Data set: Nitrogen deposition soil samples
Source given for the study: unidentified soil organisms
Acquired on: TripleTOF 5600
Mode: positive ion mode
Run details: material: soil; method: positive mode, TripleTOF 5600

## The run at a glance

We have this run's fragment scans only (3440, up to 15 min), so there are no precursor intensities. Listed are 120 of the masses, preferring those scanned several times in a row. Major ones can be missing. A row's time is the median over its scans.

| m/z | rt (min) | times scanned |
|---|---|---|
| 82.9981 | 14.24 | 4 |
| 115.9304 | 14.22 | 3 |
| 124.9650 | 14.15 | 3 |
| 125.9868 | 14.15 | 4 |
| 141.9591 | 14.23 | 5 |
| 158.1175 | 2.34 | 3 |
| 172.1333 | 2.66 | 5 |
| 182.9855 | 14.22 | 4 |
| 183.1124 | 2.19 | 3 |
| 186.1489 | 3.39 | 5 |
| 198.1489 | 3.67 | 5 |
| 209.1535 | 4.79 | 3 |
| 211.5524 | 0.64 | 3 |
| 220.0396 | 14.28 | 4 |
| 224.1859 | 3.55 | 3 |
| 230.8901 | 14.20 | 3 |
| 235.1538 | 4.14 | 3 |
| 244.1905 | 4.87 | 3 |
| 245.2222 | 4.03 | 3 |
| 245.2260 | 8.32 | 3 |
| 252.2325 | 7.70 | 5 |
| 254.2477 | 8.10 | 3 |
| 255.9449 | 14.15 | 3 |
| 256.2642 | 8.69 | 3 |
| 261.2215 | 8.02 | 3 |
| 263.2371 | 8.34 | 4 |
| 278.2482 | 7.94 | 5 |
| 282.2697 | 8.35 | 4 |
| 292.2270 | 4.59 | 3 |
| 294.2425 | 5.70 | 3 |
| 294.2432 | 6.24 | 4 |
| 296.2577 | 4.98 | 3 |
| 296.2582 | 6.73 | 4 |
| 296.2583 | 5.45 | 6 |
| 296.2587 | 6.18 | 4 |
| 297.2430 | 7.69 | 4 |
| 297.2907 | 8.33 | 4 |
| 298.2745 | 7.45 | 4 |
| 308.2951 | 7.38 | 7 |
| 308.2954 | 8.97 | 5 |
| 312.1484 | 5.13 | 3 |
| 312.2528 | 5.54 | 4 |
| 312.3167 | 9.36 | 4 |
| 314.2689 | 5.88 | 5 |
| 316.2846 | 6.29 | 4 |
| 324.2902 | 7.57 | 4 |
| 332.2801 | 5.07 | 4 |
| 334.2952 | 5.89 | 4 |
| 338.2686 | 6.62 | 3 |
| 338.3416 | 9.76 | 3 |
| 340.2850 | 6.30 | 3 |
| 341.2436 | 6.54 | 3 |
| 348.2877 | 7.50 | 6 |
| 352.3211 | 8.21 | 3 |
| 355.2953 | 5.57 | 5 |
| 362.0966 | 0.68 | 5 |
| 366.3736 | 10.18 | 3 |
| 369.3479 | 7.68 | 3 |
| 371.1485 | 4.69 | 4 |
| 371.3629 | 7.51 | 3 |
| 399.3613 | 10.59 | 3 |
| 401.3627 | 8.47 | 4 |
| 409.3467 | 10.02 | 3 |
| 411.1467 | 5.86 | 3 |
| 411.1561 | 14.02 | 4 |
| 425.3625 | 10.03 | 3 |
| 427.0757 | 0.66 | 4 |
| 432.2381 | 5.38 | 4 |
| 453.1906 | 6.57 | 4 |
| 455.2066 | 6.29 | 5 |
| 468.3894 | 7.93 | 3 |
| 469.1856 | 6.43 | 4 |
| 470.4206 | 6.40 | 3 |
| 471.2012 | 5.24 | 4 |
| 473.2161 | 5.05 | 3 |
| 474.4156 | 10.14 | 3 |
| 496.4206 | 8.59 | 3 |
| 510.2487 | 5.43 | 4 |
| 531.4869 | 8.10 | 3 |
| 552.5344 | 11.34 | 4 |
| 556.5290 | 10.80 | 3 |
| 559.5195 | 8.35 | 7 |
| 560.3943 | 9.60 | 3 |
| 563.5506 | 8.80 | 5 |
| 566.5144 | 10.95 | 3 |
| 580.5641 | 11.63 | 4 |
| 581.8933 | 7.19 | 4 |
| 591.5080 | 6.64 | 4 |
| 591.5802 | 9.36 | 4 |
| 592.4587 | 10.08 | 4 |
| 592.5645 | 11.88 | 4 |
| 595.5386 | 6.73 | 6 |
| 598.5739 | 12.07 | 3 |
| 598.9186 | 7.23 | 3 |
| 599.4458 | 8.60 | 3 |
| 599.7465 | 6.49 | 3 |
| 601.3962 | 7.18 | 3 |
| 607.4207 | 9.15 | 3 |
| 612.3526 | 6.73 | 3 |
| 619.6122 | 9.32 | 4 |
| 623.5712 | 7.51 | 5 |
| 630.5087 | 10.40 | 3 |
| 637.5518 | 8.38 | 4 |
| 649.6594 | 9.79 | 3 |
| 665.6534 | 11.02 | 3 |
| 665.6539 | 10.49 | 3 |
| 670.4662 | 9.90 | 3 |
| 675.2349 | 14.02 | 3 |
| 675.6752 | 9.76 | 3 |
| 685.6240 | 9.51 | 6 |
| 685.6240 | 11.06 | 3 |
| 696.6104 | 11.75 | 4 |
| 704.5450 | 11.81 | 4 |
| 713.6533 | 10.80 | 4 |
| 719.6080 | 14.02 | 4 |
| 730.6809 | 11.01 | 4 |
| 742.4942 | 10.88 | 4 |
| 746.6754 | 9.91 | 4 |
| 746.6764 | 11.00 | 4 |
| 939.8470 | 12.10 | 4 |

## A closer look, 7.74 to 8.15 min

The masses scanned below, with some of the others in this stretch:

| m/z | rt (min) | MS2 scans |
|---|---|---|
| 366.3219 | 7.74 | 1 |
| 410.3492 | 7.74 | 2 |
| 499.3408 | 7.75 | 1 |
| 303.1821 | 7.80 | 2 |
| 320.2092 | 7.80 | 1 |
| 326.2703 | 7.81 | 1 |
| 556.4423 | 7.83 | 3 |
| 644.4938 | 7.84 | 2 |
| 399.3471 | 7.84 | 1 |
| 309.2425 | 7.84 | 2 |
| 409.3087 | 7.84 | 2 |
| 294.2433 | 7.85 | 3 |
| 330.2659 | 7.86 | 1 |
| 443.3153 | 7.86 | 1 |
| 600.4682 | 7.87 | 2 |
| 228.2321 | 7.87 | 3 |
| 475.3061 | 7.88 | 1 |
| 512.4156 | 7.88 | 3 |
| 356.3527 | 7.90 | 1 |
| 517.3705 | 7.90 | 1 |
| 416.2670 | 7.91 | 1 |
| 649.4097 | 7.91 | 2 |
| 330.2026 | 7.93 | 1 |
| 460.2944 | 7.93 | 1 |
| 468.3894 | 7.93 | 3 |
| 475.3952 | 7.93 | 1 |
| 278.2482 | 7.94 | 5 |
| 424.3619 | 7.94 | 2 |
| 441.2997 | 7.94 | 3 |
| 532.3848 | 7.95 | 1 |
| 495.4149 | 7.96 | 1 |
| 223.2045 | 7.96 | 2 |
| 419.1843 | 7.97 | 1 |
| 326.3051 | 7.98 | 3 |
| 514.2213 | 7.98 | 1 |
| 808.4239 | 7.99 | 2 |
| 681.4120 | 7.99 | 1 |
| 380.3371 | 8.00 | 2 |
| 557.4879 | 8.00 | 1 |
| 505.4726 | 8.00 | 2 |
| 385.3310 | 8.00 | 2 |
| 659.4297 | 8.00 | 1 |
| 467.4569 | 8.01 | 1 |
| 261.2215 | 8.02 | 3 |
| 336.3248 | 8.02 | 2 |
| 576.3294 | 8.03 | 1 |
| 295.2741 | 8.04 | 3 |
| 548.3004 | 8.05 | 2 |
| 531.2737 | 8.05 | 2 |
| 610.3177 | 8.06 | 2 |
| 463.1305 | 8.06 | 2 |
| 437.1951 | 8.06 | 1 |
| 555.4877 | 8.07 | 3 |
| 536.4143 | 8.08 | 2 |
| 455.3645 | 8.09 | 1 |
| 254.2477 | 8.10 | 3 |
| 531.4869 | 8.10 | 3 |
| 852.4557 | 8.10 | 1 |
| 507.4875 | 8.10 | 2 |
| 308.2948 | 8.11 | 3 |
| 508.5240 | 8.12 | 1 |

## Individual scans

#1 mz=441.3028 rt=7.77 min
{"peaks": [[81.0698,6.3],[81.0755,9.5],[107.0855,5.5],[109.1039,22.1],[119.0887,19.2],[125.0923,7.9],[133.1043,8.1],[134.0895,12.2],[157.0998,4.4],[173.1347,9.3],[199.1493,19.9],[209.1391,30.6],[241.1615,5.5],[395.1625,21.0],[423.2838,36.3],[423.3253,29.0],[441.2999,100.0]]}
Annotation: Best ion formula, uncertain: C28H41O4+. A better scan would help confirm this.

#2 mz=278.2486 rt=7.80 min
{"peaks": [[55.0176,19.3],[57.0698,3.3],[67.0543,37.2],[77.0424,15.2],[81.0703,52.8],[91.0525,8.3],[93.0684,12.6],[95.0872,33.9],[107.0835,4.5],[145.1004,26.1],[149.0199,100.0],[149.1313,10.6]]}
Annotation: Ion formula C18H32NO+; adduct and structure open. A better scan would help confirm this. Much of the strong signal is not assigned to this ion.

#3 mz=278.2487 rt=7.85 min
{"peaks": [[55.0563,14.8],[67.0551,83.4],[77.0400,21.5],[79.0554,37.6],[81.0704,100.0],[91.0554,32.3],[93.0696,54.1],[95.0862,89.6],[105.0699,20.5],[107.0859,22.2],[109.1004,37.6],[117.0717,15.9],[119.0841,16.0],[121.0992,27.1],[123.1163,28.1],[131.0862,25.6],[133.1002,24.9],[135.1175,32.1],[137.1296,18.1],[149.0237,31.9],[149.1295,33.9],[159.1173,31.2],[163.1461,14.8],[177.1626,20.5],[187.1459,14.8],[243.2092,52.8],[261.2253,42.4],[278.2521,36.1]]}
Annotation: Ion formula C18H32NO+; adduct and structure open. Estimated probability 0.98.
Peaks: m/z 67.0551 C5H7+; m/z 77.0400 C6H5+; m/z 79.0554 C6H7+; m/z 81.0704 C6H9+; m/z 91.0554 C7H7+; m/z 93.0696 C7H9+; m/z 95.0862 C7H11+; m/z 105.0699 C8H9+; m/z 107.0859 C8H11+; m/z 109.1004 C8H13+; m/z 119.0841 C9H11+; m/z 123.1163 C9H15+; m/z 131.0862 C10H11+; m/z 133.1002 C10H13+; m/z 135.1175 C10H15+; m/z 177.1626 C13H21+; m/z 243.2092 C18H27+ (H2O + NH3 lost)

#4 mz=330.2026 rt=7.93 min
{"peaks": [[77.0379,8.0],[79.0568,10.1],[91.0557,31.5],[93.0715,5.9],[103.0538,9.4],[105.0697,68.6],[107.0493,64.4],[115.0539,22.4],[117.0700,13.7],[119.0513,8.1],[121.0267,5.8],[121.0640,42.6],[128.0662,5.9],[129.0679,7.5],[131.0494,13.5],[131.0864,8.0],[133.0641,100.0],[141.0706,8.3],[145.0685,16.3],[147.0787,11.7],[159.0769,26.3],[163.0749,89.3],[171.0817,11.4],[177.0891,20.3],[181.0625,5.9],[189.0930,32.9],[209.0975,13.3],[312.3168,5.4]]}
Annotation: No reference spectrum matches. Tentative formulas, best first: C15H28N3O5+, score 0.17. Fragments with one fitting formula: 141.0706 C11H9+, 131.0864 C10H11+, 117.0700 C9H9+.

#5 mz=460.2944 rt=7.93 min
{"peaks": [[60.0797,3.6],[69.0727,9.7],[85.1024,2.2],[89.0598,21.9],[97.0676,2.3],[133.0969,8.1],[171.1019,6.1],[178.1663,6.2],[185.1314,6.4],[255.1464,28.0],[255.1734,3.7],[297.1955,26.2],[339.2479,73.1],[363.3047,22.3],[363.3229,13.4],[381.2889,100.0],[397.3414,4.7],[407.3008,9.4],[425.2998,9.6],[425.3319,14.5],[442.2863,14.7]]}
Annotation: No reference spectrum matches. Formula: undetermined. Losses from the precursor: H2O to 442.2863. Fragments with one fitting formula: 89.0598 C4H9O2+. Possible markers: 89.0598 (polyethylene glycol unit).

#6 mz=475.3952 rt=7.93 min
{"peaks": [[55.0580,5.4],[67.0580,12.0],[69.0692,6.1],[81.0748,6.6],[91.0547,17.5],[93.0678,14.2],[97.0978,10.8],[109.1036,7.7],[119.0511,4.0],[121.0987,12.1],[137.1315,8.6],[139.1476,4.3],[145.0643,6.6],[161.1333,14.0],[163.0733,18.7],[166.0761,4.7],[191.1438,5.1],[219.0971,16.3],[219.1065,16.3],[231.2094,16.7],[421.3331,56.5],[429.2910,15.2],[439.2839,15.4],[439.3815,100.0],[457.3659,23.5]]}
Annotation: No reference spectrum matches. Formula: undetermined. Fragments with one fitting formula: 161.1333 C12H17+, 91.0547 C7H7+, 69.0692 C5H9+. Possible markers: 91.0547 (benzyl or tropylium).

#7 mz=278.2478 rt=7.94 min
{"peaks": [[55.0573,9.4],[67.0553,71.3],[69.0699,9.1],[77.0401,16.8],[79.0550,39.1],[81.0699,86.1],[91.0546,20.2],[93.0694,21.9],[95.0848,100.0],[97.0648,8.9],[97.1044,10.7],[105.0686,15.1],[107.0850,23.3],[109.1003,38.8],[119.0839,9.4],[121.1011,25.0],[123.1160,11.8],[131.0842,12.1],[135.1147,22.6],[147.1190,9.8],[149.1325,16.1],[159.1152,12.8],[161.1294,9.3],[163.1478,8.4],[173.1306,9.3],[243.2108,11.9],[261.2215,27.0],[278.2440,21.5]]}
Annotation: Ion formula C18H32NO+; adduct and structure open. Estimated probability 0.98. Likely class: Fatty Acyls.
Peaks: m/z 67.0553 C5H7+; m/z 69.0699 C5H9+; m/z 77.0401 C6H5+; m/z 79.0550 C6H7+; m/z 81.0699 C6H9+; m/z 91.0546 C7H7+; m/z 93.0694 C7H9+; m/z 95.0848 C7H11+; m/z 97.0648 C6H9O+; m/z 105.0686 C8H9+; m/z 107.0850 C8H11+; m/z 109.1003 C8H13+; m/z 121.1011 C9H13+; m/z 123.1160 C9H15+; m/z 131.0842 C10H11+; m/z 149.1325 C11H17+; m/z 163.1478 C12H19+; m/z 243.2108 C18H27+ (H2O + NH3 lost); m/z 261.2215 C18H29O+ (NH3 lost)

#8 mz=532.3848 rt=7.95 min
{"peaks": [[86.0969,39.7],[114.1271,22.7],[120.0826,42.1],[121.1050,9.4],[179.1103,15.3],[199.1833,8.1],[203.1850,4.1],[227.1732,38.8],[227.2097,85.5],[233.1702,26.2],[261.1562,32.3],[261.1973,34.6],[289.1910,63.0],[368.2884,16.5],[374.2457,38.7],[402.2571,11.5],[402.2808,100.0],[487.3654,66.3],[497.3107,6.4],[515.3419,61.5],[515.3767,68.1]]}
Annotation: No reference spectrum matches. Formula: undetermined. Losses from the precursor: CH3NO to 487.3654. Fragments with one fitting formula: 114.1271 C7H16N+, 86.0969 C5H12N+. Possible markers: 86.0969 (leucine or isoleucine immonium).

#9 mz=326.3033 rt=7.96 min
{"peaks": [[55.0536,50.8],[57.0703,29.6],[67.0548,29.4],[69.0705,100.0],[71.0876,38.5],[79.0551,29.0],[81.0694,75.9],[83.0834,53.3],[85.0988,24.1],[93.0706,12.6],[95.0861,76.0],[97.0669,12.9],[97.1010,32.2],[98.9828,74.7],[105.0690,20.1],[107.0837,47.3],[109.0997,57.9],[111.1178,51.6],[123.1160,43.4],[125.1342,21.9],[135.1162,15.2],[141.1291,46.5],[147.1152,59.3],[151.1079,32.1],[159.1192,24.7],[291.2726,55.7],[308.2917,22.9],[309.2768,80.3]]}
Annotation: Ion formula C20H40NO2+; adduct and structure open. Estimated probability 1.00.
Peaks: m/z 55.0536 C4H7+; m/z 57.0703 C4H9+; m/z 67.0548 C5H7+; m/z 69.0705 C5H9+; m/z 79.0551 C6H7+; m/z 81.0694 C6H9+; m/z 93.0706 C7H9+; m/z 95.0861 C7H11+; m/z 97.1010 C7H13+; m/z 105.0690 C8H9+; m/z 111.1178 C8H15+; m/z 123.1160 C9H15+; m/z 135.1162 C10H15+; m/z 309.2768 C20H37O2+ (NH3 lost)

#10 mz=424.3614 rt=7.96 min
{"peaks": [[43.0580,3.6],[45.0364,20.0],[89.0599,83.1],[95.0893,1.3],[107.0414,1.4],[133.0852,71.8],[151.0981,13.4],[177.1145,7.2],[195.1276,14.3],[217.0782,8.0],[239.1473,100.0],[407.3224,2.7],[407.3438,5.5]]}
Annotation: Likely Laureth-5, CCCCCCCCCCCCOCCOCCOCCOCCOCCO or a close isomer (C22H46O6, [M+NH4]+). Estimated probability 0.76. Likely class: Organooxygen compounds.
Peaks: m/z 239.1473 C10H23O6+
Possible structures for C22H46O6 [M+NH4]+ (probability): Laureth-5, CCCCCCCCCCCCOCCOCCOCCOCCOCCO: 0.48; CCCCCCCCCCC(C)OCCOCCOCCOCCOCCO: 0.17; CCCCCCCCCC(CC)OCCOCCOCCOCCOCCO: 0.09; CCCCCCCC(CCCC)OCCOCCOCCOCCOCCO: 0.04; none of these: 0.22

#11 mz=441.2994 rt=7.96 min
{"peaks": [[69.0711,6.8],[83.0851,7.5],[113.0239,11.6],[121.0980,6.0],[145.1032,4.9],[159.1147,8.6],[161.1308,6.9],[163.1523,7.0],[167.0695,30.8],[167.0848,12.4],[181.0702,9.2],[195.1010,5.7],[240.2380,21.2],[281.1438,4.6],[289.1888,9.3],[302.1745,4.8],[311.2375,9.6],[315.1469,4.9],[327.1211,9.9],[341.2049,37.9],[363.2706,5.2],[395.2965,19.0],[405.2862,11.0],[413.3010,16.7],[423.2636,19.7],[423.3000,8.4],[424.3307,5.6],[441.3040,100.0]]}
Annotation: Ion formula C28H41O4+; adduct and structure open. A better scan would help confirm this.

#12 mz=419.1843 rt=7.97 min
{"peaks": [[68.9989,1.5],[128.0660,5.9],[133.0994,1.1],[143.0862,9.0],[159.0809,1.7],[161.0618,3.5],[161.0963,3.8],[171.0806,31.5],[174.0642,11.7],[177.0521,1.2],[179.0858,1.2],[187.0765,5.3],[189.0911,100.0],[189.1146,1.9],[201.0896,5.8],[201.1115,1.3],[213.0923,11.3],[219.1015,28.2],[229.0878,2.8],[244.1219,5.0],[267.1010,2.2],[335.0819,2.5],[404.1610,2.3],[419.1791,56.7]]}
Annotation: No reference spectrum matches. Tentative formulas, best first: C18H31N2O7S+, score 0.12. Fragments with one fitting formula: 143.0862 C11H11+.

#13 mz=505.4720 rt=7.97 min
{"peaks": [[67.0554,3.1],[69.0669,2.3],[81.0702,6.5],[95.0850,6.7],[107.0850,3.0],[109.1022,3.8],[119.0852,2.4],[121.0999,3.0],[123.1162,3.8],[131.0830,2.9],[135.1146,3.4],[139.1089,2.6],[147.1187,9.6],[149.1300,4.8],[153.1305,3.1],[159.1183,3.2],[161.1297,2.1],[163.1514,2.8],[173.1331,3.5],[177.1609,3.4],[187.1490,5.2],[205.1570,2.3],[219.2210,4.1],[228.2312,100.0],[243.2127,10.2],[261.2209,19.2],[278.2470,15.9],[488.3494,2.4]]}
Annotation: Best ion formula, uncertain: C32H61N2O2+. Estimated probability 0.68.
Peaks: m/z 81.0702 C6H9+; m/z 95.0850 C7H11+; m/z 149.1300 C6H17N2O2+; m/z 187.1490 C14H19+; m/z 228.2312 C14H30NO+; m/z 243.2127 C18H27+; m/z 261.2209 C18H29O+; m/z 278.2470 C18H32NO+
Possible structures for C32H57NO2 [M+NH4]+ (probability): CCC=CCC=CCC=CCCCCCCCC(=O)NC(=O)CCCCCCCCCCCCC (in silico): 0.20; none of these: 0.80

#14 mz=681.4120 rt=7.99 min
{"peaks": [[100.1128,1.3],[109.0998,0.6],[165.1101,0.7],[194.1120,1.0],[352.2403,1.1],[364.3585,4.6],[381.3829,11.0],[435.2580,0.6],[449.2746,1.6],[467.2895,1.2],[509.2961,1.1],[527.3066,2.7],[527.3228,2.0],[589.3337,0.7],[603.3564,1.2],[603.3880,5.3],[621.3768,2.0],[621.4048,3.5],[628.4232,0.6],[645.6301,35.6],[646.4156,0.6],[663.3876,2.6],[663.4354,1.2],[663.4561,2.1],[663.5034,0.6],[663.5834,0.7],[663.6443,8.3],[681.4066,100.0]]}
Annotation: Ion formula C42H58NaO6+; adduct and structure open. This ion alone may not settle the call.

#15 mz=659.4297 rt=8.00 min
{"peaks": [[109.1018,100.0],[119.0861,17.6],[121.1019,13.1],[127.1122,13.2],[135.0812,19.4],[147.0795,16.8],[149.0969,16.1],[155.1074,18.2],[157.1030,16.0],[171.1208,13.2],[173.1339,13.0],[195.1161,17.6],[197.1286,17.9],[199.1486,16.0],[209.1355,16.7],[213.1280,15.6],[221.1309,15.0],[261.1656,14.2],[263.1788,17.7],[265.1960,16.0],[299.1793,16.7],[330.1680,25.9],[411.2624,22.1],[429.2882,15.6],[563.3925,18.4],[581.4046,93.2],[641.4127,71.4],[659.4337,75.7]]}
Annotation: Fucoxanthin, CC(=O)OC1CC(C)(C)C(=C=CC(C)=CC=CC(C)=CC=CC=C(C)C=CC=C(C)C(=O)CC23OC2(C)CC(O)CC3(C)C)C(C)(O)C1 or a close isomer (C42H58O6, [M+H]+). Estimated probability 0.94. Likely class: Prenol lipids.
Peaks: m/z 109.1018 C8H13+; m/z 119.0861 C9H11+; m/z 121.1019 C9H13+; m/z 127.1122 C8H15O+; m/z 135.0812 C9H11O+; m/z 147.0795 C10H11O+; m/z 149.0969 C10H13O+; m/z 155.1074 C9H15O2+; m/z 173.1339 C13H17+; m/z 195.1161 C15H15+; m/z 199.1486 C15H19+; m/z 213.1280 C15H17O+; m/z 221.1309 C17H17+; m/z 261.1656 C20H21+; m/z 263.1788 C20H23+; m/z 265.1960 C20H25+; m/z 299.1793 C23H23+; m/z 563.3925 C40H51O2+; m/z 581.4046 C40H53O3+ (C2H6O3 lost); m/z 659.4337 precursor
Possible structures for C42H58O6 [M+H]+ (probability): Fucoxanthin, CC(=O)OC1CC(C)(C)C(=C=CC(C)=CC=CC(C)=CC=CC=C(C)C=CC=C(C)C(=O)CC23OC2(C)CC(O)CC3(C)C)C(C)(O)C1: 0.33; CC(=O)OC1CC(O)C(=C=C(C)C(C)=CC=CC(C)=CC=CC=C(C)C=CC=C(C)C(=O)CC23OC2(C)CC(O)CC3(C)C)C(C)(C)C1: 0.11; none of these: 0.56

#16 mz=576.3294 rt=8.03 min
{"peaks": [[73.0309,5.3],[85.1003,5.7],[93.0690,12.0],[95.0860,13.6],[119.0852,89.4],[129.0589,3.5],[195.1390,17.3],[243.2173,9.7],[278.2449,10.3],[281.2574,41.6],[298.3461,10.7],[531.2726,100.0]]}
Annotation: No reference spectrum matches. Formula: undetermined. Losses from the precursor: C2H7N to 531.2726. Fragments with one fitting formula: 95.0860 C7H11+, 85.1003 C6H13+.

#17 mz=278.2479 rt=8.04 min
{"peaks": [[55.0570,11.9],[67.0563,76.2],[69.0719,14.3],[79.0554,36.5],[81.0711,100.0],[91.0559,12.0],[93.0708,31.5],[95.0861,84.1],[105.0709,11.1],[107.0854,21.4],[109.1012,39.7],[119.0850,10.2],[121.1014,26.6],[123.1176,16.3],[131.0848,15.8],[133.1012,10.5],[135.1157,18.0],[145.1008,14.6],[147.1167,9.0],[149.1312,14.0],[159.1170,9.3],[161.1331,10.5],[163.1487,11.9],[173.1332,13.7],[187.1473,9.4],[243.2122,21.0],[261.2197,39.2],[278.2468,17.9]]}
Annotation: Ion formula C18H32NO+; adduct and structure open. Estimated probability 0.98.
Peaks: m/z 79.0554 C6H7+; m/z 81.0711 C6H9+; m/z 93.0708 C7H9+; m/z 95.0861 C7H11+; m/z 105.0709 C8H9+; m/z 107.0854 C8H11+; m/z 109.1012 C8H13+; m/z 119.0850 C9H11+; m/z 121.1014 C9H13+; m/z 123.1176 C9H15+; m/z 131.0848 C10H11+; m/z 133.1012 C10H13+; m/z 135.1157 C10H15+; m/z 145.1008 C11H13+; m/z 147.1167 C11H15+; m/z 149.1312 C11H17+; m/z 161.1331 C12H17+; m/z 163.1487 C12H19+; m/z 243.2122 C18H27+ (H2O + NH3 lost); m/z 261.2197 C18H29O+ (NH3 lost); m/z 278.2468 precursor

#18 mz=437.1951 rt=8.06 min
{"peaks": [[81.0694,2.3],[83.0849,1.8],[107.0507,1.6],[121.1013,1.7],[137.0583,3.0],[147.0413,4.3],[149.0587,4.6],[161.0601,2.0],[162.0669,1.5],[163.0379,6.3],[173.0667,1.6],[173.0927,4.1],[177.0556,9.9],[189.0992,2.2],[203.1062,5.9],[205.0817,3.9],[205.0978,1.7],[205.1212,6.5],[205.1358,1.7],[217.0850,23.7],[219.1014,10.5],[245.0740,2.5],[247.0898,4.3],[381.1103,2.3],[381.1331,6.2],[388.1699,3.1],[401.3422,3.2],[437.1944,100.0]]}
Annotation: Best ion formula, uncertain: C26H29O6+. The call may need more than this one scan. Estimated probability 0.57.
Peaks: m/z 81.0694 C6H9+; m/z 83.0849 C6H11+; m/z 107.0507 C7H7O+; m/z 121.1013 C9H13+; m/z 137.0583 C8H9O2+; m/z 149.0587 C9H9O2+; m/z 161.0601 C10H9O2+; m/z 163.0379 C9H7O3+; m/z 177.0556 C10H9O3+; m/z 203.1062 C13H15O2+; m/z 205.1212 C13H17O2+; m/z 217.0850 C13H13O3+; m/z 219.1014 C13H15O3+; m/z 381.1331 C22H21O6+ (C4H8 lost); m/z 437.1944 precursor

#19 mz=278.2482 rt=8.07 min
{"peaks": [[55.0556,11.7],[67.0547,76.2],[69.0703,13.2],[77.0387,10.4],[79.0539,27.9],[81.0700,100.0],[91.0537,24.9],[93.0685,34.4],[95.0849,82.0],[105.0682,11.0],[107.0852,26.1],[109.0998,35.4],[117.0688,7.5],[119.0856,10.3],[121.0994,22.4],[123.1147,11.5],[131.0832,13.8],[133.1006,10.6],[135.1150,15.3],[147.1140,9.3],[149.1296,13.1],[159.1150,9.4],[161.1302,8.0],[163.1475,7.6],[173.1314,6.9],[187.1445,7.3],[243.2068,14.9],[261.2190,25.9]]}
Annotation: Ion formula C18H32NO+; adduct and structure open. Estimated probability 0.98. Likely class: Fatty Acyls.
Peaks: m/z 55.0556 C4H7+; m/z 67.0547 C5H7+; m/z 69.0703 C5H9+; m/z 77.0387 C6H5+; m/z 79.0539 C6H7+; m/z 81.0700 C6H9+; m/z 91.0537 C7H7+; m/z 93.0685 C7H9+; m/z 95.0849 C7H11+; m/z 107.0852 C8H11+; m/z 109.0998 C8H13+; m/z 117.0688 C9H9+; m/z 119.0856 C9H11+; m/z 133.1006 C10H13+; m/z 163.1475 C12H19+

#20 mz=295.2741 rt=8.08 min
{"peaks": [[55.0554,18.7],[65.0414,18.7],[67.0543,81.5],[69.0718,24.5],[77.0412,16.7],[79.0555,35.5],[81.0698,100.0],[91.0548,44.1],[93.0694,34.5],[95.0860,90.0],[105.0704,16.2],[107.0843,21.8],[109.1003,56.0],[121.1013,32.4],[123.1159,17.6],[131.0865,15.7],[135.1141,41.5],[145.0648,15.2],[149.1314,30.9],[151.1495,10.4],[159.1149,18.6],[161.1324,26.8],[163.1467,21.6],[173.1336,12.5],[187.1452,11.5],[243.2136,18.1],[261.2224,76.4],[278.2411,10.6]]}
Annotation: Ion formula C18H35N2O+; adduct and structure open. This ion alone may not settle the call. Estimated probability 0.96.
Peaks: m/z 55.0554 C4H7+; m/z 67.0543 C5H7+; m/z 79.0555 C6H7+; m/z 81.0698 C6H9+; m/z 91.0548 C7H7+; m/z 93.0694 C7H9+; m/z 95.0860 C7H11+; m/z 105.0704 C8H9+; m/z 107.0843 C8H11+; m/z 109.1003 C8H13+; m/z 121.1013 C9H13+; m/z 123.1159 C9H15+; m/z 131.0865 C10H11+; m/z 149.1314 C11H17+; m/z 151.1495 C11H19+; m/z 161.1324 C12H17+; m/z 163.1467 C12H19+

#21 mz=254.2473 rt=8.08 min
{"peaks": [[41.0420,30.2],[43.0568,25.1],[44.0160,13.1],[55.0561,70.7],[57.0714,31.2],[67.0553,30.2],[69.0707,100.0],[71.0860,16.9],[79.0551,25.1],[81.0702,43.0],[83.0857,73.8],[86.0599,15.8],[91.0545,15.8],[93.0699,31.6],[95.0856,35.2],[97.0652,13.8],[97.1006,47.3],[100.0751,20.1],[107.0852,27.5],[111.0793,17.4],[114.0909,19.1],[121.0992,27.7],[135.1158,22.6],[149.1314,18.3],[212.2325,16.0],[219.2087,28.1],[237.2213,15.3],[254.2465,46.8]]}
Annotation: Tentatively the lipid FA 16:1 amide (C16H31NO, [M+H]+). Estimated probability 0.65.
Peaks: m/z 57.0714 C4H9+; m/z 67.0553 C5H7+; m/z 69.0707 C5H9+; m/z 71.0860 C5H11+; m/z 79.0551 C6H7+; m/z 81.0702 C6H9+; m/z 83.0857 C6H11+; m/z 86.0599 C4H8NO+; m/z 91.0545 C7H7+; m/z 93.0699 C7H9+; m/z 95.0856 C7H11+; m/z 97.0652 C6H9O+; m/z 97.1006 C7H13+; m/z 100.0751 C5H10NO+; m/z 107.0852 C8H11+; m/z 111.0793 C7H11O+; m/z 114.0909 C6H12NO+; m/z 135.1158 C10H15+; m/z 237.2213 C16H29O+ (NH3 lost); m/z 254.2465 precursor

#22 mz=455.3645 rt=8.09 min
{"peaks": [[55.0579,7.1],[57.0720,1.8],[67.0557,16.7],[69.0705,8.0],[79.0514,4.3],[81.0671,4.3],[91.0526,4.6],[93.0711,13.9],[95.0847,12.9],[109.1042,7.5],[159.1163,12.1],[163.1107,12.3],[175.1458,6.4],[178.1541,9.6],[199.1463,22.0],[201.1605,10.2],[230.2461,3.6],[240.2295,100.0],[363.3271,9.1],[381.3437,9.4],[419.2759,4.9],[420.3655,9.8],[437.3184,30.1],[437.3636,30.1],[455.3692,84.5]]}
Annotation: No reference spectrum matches. Formula: undetermined. Fragments with one fitting formula: 93.0711 C7H9+, 69.0705 C5H9+, 67.0557 C5H7+.

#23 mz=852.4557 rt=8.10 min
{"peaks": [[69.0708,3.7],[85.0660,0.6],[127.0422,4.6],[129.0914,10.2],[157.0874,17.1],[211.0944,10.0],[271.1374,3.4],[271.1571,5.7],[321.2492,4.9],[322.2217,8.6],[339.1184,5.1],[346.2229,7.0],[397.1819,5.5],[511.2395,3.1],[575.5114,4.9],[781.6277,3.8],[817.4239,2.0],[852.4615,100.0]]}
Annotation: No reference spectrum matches. Formula: undetermined. Losses from the precursor: H2O + NH3 to 817.4239. Fragments with one fitting formula: 69.0708 C5H9+.

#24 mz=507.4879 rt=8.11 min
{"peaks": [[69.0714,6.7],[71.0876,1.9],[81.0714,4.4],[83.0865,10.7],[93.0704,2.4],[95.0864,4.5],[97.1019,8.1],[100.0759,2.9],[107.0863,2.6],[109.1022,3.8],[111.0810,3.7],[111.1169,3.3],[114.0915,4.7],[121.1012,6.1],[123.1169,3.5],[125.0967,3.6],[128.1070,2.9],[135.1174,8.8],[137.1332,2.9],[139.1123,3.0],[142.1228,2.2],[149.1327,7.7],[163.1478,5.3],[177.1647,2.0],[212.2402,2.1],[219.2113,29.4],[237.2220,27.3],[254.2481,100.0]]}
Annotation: Comes out with scan 21, and together they fit one molecule, C16H31NO, as [M+H]+ there and [2M+H]+ here. The ion is then C32H63N2O2+.
Peaks: m/z 69.0714 C5H9+; m/z 81.0714 C6H9+; m/z 83.0865 C6H11+; m/z 95.0864 C7H11+; m/z 97.1019 C7H13+; m/z 114.0915 C6H12NO+; m/z 121.1012 C9H13+; m/z 135.1174 C10H15+; m/z 149.1327 C11H17+; m/z 163.1478 C12H19+; m/z 219.2113 C16H27+; m/z 237.2220 C16H29O+; m/z 254.2481 C16H32NO+

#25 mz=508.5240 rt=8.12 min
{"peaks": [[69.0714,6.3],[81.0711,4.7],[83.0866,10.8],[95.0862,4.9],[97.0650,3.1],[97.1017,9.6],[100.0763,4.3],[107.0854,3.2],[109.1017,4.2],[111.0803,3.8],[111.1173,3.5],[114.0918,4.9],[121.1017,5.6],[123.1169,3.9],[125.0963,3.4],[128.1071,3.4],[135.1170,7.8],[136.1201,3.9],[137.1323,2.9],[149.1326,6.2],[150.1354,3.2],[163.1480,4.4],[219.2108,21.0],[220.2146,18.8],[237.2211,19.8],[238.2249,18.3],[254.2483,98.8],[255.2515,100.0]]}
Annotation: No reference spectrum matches. Formula: undetermined. Fragments with one fitting formula: 149.1326 C11H17+, 135.1170 C10H15+, 121.1017 C9H13+, 97.1017 C7H13+, 83.0866 C6H11+, 69.0714 C5H9+.

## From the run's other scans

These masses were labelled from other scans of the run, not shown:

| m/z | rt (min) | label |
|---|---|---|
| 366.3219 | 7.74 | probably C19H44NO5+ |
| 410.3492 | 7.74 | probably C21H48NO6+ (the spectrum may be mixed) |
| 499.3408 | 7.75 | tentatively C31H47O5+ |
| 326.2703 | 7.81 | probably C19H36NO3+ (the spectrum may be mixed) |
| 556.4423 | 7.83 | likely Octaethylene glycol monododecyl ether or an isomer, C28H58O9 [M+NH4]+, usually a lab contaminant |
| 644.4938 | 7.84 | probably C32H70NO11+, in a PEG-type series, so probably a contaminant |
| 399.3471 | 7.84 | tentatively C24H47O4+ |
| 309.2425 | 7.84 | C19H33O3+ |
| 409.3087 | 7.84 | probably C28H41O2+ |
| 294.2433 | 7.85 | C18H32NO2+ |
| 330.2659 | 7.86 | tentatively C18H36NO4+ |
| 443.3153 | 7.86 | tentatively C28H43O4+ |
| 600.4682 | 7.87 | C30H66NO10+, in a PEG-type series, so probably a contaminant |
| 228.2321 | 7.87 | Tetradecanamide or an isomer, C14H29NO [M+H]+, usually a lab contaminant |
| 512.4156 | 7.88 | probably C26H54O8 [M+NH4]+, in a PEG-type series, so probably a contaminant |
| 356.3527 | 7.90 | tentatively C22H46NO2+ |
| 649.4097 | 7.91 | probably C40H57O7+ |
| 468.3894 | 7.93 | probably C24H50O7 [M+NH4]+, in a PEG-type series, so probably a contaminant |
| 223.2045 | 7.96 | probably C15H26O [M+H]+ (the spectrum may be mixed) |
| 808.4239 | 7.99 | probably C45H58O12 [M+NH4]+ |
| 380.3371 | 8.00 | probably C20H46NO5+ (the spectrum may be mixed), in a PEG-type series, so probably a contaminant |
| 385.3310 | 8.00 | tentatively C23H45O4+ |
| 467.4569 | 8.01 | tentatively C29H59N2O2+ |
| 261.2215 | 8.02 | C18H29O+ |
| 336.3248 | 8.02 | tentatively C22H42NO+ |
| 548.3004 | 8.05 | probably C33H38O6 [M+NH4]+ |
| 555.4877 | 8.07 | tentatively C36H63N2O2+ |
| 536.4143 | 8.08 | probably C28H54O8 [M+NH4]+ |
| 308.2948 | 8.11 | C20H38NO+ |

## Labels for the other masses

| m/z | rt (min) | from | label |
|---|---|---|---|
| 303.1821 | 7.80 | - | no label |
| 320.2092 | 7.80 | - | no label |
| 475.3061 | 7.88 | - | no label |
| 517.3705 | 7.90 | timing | probably [M+Na]+ of the molecule that gives 512.4156 (C26H54O8), in a PEG-type series, so probably a contaminant |
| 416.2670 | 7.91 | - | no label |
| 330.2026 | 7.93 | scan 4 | no label |
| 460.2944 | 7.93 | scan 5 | no label |
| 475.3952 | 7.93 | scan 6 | no label |
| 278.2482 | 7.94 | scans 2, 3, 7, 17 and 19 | probably C18H32NO+ (the spectrum may be mixed) |
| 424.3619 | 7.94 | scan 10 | likely Laureth-5 or an isomer, C22H46O6 [M+NH4]+, usually a lab contaminant |
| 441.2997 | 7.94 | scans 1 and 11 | tentatively C28H41O4+ |
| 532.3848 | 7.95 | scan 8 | no label |
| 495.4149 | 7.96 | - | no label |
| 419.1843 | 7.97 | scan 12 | no label |
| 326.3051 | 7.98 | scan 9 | C20H40NO2+ |
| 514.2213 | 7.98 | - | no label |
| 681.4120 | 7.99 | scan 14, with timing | probably [M+Na]+ of the molecule that gives 659.4297 (Fucoxanthin or an isomer) |
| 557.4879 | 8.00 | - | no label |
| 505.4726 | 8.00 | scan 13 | tentatively C32H61N2O2+ |
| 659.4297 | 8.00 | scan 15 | Fucoxanthin or an isomer, C42H58O6 [M+H]+ |
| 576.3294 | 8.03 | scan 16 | no label |
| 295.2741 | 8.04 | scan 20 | probably C18H35N2O+ |
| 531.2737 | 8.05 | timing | probably [M+H]+ of the molecule that gives 548.3004 (C33H38O6) |
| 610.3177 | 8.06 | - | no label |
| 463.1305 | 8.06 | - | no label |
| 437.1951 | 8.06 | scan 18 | tentatively C26H29O6+ |
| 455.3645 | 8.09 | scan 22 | no label |
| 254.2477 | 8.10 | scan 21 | tentatively FA 16:1 amide, C16H31NO [M+H]+, usually a lab contaminant |
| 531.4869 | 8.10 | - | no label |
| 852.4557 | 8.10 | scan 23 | no label |
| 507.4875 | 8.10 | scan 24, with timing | probably [2M+H]+ of the molecule that gives 254.2477 (tentatively FA 16:1 amide), usually a lab contaminant |
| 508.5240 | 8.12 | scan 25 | no label |

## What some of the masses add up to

- At 7.88 min, 2 masses probably come from one molecule, C26H54O8, in a PEG-type series, so probably a contaminant: 512.4156 [M+NH4]+ and 517.3705 [M+Na]+.
- At 8.00 min, 2 masses probably come from one molecule, Fucoxanthin or an isomer (C42H58O6): 659.4297 [M+H]+ and 681.4120 [M+Na]+.
- At 8.05 min, 2 masses probably come from one molecule, C33H38O6: 548.3004 [M+NH4]+ and 531.2737 [M+H]+.
- At 8.10 min, 2 masses probably come from one molecule, tentatively FA 16:1 amide (C16H31NO), usually a lab contaminant: 254.2477 [M+H]+ and 507.4875 [2M+H]+.